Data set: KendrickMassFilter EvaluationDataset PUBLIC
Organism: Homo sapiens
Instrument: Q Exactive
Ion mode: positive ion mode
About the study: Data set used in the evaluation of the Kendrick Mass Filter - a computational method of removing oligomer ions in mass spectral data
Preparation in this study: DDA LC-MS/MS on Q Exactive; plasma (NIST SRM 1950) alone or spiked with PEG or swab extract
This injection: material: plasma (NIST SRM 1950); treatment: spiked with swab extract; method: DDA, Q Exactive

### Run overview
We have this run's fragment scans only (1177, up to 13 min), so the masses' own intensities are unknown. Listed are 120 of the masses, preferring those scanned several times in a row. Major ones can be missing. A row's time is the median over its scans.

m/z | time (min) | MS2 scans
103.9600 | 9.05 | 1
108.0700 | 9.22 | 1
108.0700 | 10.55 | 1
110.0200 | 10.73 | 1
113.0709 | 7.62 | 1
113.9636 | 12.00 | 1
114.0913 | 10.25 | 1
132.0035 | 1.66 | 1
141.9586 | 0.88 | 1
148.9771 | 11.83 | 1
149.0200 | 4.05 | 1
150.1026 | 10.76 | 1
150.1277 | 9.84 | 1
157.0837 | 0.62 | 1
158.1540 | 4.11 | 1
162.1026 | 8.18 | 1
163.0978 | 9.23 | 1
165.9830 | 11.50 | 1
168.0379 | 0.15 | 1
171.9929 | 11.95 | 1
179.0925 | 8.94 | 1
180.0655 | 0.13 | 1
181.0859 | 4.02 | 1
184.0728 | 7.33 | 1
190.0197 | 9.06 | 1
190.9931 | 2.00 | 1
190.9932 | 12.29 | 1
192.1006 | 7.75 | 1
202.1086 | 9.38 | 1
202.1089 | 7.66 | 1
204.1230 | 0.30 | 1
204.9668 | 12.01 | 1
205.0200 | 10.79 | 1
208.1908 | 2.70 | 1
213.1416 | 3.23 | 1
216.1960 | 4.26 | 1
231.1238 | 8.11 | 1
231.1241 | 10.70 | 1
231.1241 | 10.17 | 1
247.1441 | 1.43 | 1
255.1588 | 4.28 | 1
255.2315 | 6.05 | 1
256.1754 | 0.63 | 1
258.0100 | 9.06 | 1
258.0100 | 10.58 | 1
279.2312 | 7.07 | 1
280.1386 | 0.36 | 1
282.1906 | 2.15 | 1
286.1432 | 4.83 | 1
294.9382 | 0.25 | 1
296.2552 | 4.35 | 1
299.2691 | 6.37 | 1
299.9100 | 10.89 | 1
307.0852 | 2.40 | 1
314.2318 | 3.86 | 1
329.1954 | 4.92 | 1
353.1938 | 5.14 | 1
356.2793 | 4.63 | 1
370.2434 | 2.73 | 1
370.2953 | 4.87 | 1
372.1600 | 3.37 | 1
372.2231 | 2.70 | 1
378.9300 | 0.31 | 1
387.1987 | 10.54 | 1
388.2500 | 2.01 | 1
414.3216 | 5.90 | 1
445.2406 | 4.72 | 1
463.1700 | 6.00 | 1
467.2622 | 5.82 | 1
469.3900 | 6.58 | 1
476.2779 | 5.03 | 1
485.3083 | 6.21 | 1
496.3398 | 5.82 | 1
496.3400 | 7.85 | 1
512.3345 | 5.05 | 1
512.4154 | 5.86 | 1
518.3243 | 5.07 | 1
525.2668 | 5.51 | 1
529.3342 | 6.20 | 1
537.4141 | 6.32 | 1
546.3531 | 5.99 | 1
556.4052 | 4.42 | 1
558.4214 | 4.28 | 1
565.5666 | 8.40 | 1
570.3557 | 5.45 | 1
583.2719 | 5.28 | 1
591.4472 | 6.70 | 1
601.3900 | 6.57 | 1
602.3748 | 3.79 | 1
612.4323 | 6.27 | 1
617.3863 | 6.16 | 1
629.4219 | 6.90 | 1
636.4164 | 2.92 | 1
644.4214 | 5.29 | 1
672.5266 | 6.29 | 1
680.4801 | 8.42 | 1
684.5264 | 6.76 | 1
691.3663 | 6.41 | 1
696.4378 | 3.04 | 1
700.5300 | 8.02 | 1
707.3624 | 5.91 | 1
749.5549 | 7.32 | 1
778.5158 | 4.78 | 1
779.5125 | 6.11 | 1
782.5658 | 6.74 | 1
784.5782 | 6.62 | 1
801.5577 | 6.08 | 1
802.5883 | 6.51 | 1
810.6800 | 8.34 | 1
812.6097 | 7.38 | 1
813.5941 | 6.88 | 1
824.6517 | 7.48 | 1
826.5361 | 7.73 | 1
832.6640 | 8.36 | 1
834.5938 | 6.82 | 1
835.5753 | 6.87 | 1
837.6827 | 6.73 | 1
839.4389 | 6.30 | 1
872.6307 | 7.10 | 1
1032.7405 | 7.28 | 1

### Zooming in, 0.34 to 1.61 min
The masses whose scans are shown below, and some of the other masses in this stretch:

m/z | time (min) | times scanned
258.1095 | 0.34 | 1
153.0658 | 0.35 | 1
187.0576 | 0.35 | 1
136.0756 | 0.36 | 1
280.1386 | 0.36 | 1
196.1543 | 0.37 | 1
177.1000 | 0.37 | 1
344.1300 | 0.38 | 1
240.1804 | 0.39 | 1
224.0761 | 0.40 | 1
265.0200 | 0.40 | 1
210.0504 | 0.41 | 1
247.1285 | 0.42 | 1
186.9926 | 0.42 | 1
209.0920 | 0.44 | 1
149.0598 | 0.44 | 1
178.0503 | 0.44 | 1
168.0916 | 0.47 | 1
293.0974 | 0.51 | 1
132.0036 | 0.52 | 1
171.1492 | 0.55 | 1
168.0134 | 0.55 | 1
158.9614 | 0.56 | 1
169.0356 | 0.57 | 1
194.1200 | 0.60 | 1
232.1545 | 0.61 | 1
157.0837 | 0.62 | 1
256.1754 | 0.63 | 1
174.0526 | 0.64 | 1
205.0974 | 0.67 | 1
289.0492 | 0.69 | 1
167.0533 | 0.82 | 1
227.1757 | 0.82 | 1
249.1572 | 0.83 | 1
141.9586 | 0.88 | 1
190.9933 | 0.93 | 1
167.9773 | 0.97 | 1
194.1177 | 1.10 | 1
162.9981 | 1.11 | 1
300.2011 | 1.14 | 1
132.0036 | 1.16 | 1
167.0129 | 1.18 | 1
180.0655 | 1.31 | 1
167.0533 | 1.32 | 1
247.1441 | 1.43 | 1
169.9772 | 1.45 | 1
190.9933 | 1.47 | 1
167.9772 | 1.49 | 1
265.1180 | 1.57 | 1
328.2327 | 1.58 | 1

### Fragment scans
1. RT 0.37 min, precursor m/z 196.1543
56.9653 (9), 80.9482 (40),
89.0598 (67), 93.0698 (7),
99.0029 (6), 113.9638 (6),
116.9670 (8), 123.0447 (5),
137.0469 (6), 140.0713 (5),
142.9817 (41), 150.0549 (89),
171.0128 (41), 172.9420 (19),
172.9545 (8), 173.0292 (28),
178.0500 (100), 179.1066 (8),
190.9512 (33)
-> Composition C8H22NO4+; not identified further. This scan alone may not settle the call. Some main peaks are unassigned, so the spectrum may be mixed.

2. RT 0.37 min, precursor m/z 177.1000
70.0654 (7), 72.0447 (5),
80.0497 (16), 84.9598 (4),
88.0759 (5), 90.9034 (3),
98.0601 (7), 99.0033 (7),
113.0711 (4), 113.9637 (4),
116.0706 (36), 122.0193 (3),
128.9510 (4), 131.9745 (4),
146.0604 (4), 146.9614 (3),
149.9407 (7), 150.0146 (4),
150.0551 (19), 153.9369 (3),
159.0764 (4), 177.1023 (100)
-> By mass alone: 116.0706 C5H10NO2+, 113.0711 C5H9N2O+, 98.0601 C5H8NO+, 88.0759 C4H10NO+, 80.0497 C5H6N+, 72.0447 C3H6NO+, 70.0654 C4H8N+. Commonly read as 70.0654 (proline immonium), though other structures fit. Formula: undetermined. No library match.

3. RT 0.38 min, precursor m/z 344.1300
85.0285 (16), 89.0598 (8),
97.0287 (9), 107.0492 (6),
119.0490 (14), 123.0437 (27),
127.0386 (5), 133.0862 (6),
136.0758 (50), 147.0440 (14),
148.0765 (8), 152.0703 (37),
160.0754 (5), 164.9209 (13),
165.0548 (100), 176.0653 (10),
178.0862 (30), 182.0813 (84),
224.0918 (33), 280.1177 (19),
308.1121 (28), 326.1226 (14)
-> By mass alone: 160.0754 C10H10NO+, 152.0703 C8H10NO2+, 136.0758 C8H10NO+, 133.0862 C6H13O3+, 127.0386 C6H7O3+, 123.0437 C7H7O2+, 107.0492 C7H7O+, 97.0287 C5H5O2+, 89.0598 C4H9O2+, 85.0285 C4H5O2+. Commonly read as 136.0758 (tyrosine immonium), though other structures fit. Formula candidates: C19H19FNO4+, score 0.21. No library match.

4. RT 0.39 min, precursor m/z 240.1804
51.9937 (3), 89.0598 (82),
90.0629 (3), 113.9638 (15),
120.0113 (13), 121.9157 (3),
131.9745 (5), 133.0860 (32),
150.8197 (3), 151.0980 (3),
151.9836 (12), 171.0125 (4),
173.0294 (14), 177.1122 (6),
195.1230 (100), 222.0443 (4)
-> Best ion formula, uncertain: C10H26NO5+. This spectrum alone may not be enough to confirm it.
Structure candidates for C10H22O5 [M+NH4]+, most likely first: 0.36 3,6,9,12-Tetraoxatetradecan-1-ol, CCOCCOCCOCCOCCO; 0.64 other
Fragment ions: 89.0598 C4H9O2+; 177.1122 C8H17O4+; 195.1230 C8H19O5+ loss of C2H7N

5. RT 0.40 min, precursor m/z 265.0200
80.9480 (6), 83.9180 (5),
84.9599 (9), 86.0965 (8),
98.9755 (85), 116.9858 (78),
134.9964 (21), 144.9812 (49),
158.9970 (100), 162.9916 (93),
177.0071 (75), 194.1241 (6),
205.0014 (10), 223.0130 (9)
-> Probably not a sample metabolite as such: calcium adduct ion, CaC5H14O8Na+.

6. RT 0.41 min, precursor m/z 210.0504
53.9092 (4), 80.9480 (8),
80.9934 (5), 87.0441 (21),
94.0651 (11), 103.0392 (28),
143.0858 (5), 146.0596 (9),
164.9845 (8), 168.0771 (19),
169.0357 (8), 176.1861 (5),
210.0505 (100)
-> By mass alone: 103.0392 C4H7O3+, 87.0441 C4H7O2+. Formula: undetermined. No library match.

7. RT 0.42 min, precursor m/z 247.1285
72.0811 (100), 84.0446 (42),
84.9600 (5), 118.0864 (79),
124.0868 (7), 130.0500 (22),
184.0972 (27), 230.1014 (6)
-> Likely gamma-glutamylvaline, CC(C)C(NC(=O)CCC(N)C(=O)O)C(=O)O (C10H18N2O5, [M+H]+). Class: Carboxylic acids and derivatives.
Structure candidates for C10H18N2O5 [M+H]+, most likely first: 0.71 gamma-glutamylvaline, CC(C)C(NC(=O)CCC(N)C(=O)O)C(=O)O; 0.04 2-amino-5-[[(1S)-1-carboxybutyl]amino]-5-oxopentanoic acid, CCCC(NC(=O)CCC(N)C(=O)O)C(=O)O; 0.25 other
Fragment ions: 72.0811 C4H10N+ valine immonium; 84.0446 C4H6NO+ loss of C6H13NO4; 118.0864 C5H12NO2+ (piece *NC(C(=O)O)C(C)C); 130.0500 C5H8NO3+ (piece *C(=O)CCC(N)C(=O)O); 184.0972 C9H14NO3+ loss of CH5NO2

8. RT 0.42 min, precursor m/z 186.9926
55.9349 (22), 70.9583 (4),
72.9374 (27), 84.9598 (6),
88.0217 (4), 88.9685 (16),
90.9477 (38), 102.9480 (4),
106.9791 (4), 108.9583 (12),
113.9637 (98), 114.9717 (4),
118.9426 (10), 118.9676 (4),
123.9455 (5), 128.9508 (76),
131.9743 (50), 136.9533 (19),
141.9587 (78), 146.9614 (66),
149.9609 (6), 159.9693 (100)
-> Likely inorganic or metal-containing ion.

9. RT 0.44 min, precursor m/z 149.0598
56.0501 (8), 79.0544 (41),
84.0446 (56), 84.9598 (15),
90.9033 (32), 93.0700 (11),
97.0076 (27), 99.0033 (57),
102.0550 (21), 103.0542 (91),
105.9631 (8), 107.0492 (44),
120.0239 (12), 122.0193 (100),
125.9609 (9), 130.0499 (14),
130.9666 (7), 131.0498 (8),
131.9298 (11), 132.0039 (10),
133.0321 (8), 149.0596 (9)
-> Composition C9H9O2+; not identified further. Some main peaks are unassigned, so the spectrum may be mixed.

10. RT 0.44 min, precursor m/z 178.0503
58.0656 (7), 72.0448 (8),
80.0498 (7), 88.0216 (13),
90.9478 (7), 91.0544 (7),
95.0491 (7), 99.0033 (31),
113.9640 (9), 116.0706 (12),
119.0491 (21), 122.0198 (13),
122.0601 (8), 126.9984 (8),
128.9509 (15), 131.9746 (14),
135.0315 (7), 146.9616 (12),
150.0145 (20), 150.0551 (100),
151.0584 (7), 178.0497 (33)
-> Best ion formula, uncertain: C9H8NO3+.

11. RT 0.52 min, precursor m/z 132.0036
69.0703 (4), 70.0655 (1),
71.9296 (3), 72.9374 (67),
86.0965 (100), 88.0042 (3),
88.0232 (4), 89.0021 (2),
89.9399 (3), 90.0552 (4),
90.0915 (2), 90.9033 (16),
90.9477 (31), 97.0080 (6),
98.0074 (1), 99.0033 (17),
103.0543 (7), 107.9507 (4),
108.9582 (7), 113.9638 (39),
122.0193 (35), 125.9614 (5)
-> Formula: undetermined. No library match.

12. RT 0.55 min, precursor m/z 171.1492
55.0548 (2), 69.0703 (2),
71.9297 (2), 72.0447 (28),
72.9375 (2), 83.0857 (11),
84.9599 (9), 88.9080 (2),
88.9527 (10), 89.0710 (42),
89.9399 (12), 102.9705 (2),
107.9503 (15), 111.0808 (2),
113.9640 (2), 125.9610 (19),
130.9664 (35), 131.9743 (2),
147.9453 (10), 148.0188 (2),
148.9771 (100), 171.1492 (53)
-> Best ion formula, uncertain: C9H19N2O+. Some main peaks are unassigned, so the spectrum may be mixed.

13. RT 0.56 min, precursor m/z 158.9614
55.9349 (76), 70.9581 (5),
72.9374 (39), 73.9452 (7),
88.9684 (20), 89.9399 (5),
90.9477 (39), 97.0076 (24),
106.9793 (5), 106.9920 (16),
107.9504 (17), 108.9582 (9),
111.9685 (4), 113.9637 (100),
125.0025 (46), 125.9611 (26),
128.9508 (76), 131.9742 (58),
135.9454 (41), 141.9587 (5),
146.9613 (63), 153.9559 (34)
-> Likely salt cluster ion.

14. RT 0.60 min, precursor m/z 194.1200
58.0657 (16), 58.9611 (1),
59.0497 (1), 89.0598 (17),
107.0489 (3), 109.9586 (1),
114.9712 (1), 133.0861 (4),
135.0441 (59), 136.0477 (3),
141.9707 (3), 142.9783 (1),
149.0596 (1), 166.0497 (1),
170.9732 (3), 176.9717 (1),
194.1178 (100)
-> Likely formula C11H15NO2 ([M+H]+, ion C11H16NO2+).
Structure candidates for C11H15NO2 [M+H]+, most likely first: 0.20 Butyl 4-aminobenzoate, CCCCOC(=O)c1ccc(N)cc1; 0.04 pentyl pyridine-4-carboxylate, CCCCCOC(=O)c1ccncc1; 0.76 other
Fragment ions: 58.0657 C3H8N+ loss of C8H8O2; 107.0489 C7H7O+ loss of C4H9NO; 135.0441 C8H7O2+ loss of C3H9N; 194.1178 precursor

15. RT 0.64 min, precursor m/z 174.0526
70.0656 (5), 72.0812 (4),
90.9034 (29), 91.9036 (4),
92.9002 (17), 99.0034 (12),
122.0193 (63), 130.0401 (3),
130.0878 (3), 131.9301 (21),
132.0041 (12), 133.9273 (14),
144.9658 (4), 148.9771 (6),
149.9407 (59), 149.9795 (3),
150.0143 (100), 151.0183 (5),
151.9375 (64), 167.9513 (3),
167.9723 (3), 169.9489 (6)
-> Best ion formula, uncertain: C8H9NNaO2+. Another ion of the same compound would help confirm this. Some main peaks are unassigned, so the spectrum may be mixed.

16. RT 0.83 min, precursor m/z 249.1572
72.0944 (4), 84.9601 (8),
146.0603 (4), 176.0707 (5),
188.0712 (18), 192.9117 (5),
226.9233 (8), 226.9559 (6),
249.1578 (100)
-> Composition C12H22N2NaO2+; not identified further. Another ion of the same compound would help confirm this.

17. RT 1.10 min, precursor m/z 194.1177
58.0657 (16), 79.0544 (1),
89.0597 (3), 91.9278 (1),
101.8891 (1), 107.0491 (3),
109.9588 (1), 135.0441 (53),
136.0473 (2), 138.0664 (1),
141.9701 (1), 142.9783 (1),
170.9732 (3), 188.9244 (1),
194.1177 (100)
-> [M]+ of C11H16NO2; a weak lead is (4-carboxyphenyl)methyl-trimethylazanium, C[N+](C)(C)Cc1ccc(C(=O)O)cc1 or something close to it.
Structure candidates for C11H16NO2 [M]+, most likely first: 0.34 (4-carboxyphenyl)methyl-trimethylazanium, C[N+](C)(C)Cc1ccc(C(=O)O)cc1; 0.06 (3-carboxyphenyl)methyl-trimethylazanium, C[N+](C)(C)Cc1cccc(C(=O)O)c1; 0.60 other
Fragment ions: 58.0657 C3H8N+ loss of C8H8O2; 107.0491 C7H7O+ loss of C4H9NO; 135.0441 C8H7O2+ loss of C3H9N; 194.1177 precursor

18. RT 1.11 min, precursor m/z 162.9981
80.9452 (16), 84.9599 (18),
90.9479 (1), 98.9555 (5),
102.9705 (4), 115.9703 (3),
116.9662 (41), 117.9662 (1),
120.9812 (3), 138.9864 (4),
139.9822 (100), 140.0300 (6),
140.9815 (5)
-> Likely inorganic or metal-containing ion.

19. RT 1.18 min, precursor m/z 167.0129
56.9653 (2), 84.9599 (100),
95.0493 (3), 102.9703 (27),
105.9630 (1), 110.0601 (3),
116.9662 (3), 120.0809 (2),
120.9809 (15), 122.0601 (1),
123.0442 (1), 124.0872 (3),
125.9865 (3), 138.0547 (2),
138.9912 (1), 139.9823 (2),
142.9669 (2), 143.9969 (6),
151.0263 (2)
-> Likely inorganic or metal-containing ion.

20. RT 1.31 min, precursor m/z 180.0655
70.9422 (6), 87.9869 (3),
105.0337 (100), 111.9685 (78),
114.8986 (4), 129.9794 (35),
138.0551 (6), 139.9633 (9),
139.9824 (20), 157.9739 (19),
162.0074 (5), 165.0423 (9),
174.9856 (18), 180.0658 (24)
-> Composition C9H10NO3+; not identified further. Some main peaks are unassigned, so the spectrum may be mixed.

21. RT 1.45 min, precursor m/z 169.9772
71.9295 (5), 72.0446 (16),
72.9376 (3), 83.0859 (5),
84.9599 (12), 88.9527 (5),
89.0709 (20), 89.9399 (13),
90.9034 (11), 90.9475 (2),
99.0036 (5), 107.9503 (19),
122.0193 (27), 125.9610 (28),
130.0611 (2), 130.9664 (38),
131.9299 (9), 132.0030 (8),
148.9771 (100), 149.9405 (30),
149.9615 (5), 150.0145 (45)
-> Likely inorganic or metal-containing ion.

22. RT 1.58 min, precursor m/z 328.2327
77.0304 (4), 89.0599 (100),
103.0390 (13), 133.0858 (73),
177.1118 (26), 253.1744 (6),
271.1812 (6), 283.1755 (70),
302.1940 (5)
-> Tentatively CCOCCOCCOCCOCCOCCOCCO (C14H30O7, [M+NH4]+).
Structure candidates for C14H30O7 [M+NH4]+, most likely first: 0.62 CCOCCOCCOCCOCCOCCOCCO; 0.38 other
Fragment ions: 89.0599 C4H9O2+; 103.0390 C4H7O3+; 133.0858 C6H13O3+; 177.1118 C8H17O4+; 283.1755 C12H27O7+ loss of C2H7N

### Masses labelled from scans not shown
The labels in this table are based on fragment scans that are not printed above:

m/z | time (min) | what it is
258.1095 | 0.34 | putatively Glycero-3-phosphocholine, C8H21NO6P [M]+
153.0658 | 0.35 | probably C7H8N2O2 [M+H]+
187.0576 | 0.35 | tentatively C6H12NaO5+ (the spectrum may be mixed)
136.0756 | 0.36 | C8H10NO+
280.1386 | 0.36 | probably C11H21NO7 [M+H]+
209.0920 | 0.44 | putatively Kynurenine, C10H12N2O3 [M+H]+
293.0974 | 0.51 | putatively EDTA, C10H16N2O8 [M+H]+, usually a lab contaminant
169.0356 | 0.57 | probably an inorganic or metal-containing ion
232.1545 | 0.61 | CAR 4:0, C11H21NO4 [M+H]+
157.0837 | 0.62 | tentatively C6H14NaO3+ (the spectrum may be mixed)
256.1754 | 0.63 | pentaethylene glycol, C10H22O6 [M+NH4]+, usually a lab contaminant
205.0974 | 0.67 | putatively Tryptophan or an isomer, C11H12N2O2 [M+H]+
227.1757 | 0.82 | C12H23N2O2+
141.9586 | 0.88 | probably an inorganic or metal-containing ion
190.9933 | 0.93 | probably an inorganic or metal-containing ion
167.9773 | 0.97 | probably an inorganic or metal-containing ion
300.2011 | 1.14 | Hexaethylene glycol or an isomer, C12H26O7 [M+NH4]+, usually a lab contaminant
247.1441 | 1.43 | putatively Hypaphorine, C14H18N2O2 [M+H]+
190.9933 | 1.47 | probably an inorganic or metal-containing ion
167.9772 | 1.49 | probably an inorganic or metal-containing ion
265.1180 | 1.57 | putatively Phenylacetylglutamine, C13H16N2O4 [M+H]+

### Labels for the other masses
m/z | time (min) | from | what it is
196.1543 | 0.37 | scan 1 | probably C8H22NO4+ (the spectrum may be mixed)
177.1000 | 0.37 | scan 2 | no label
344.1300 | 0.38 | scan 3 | no label
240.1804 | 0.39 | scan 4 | tentatively C10H26NO5+
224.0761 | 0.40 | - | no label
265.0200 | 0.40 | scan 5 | probably a calcium adduct ion
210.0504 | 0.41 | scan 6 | no label
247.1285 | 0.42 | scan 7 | likely gamma-glutamylvaline, C10H18N2O5 [M+H]+
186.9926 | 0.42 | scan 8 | probably an inorganic or metal-containing ion
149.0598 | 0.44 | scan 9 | probably C9H9O2+ (the spectrum may be mixed)
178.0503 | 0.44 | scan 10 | tentatively C9H8NO3+
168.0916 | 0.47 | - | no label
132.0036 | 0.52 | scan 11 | no label
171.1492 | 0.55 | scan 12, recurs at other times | tentatively C9H19N2O+ (the spectrum may be mixed) (perhaps background, or a peak's tail)
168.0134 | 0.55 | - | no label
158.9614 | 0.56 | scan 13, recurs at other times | probably a salt cluster ion (perhaps background, or a peak's tail)
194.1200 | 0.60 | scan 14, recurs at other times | probably C11H15NO2 [M+H]+ (perhaps background, or a peak's tail)
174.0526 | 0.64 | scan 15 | tentatively C8H9NNaO2+ (the spectrum may be mixed)
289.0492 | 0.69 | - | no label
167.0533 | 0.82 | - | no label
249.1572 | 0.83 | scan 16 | probably C12H22N2NaO2+
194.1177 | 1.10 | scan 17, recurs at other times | tentatively (4-carboxyphenyl)methyl-trimethylazanium or an isomer, C11H16NO2 [M]+, usually a lab contaminant (perhaps background, or a peak's tail)
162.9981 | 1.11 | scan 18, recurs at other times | probably an inorganic or metal-containing ion (perhaps background, or a peak's tail)
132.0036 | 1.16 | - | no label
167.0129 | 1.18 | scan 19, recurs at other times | probably an inorganic or metal-containing ion (perhaps background, or a peak's tail)
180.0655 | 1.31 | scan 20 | probably C9H10NO3+ (the spectrum may be mixed)
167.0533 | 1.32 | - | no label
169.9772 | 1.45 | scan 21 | probably an inorganic or metal-containing ion
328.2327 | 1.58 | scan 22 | tentatively CCOCCOCCOCCOCCOCCOCCO, C14H30O7 [M+NH4]+, usually a lab contaminant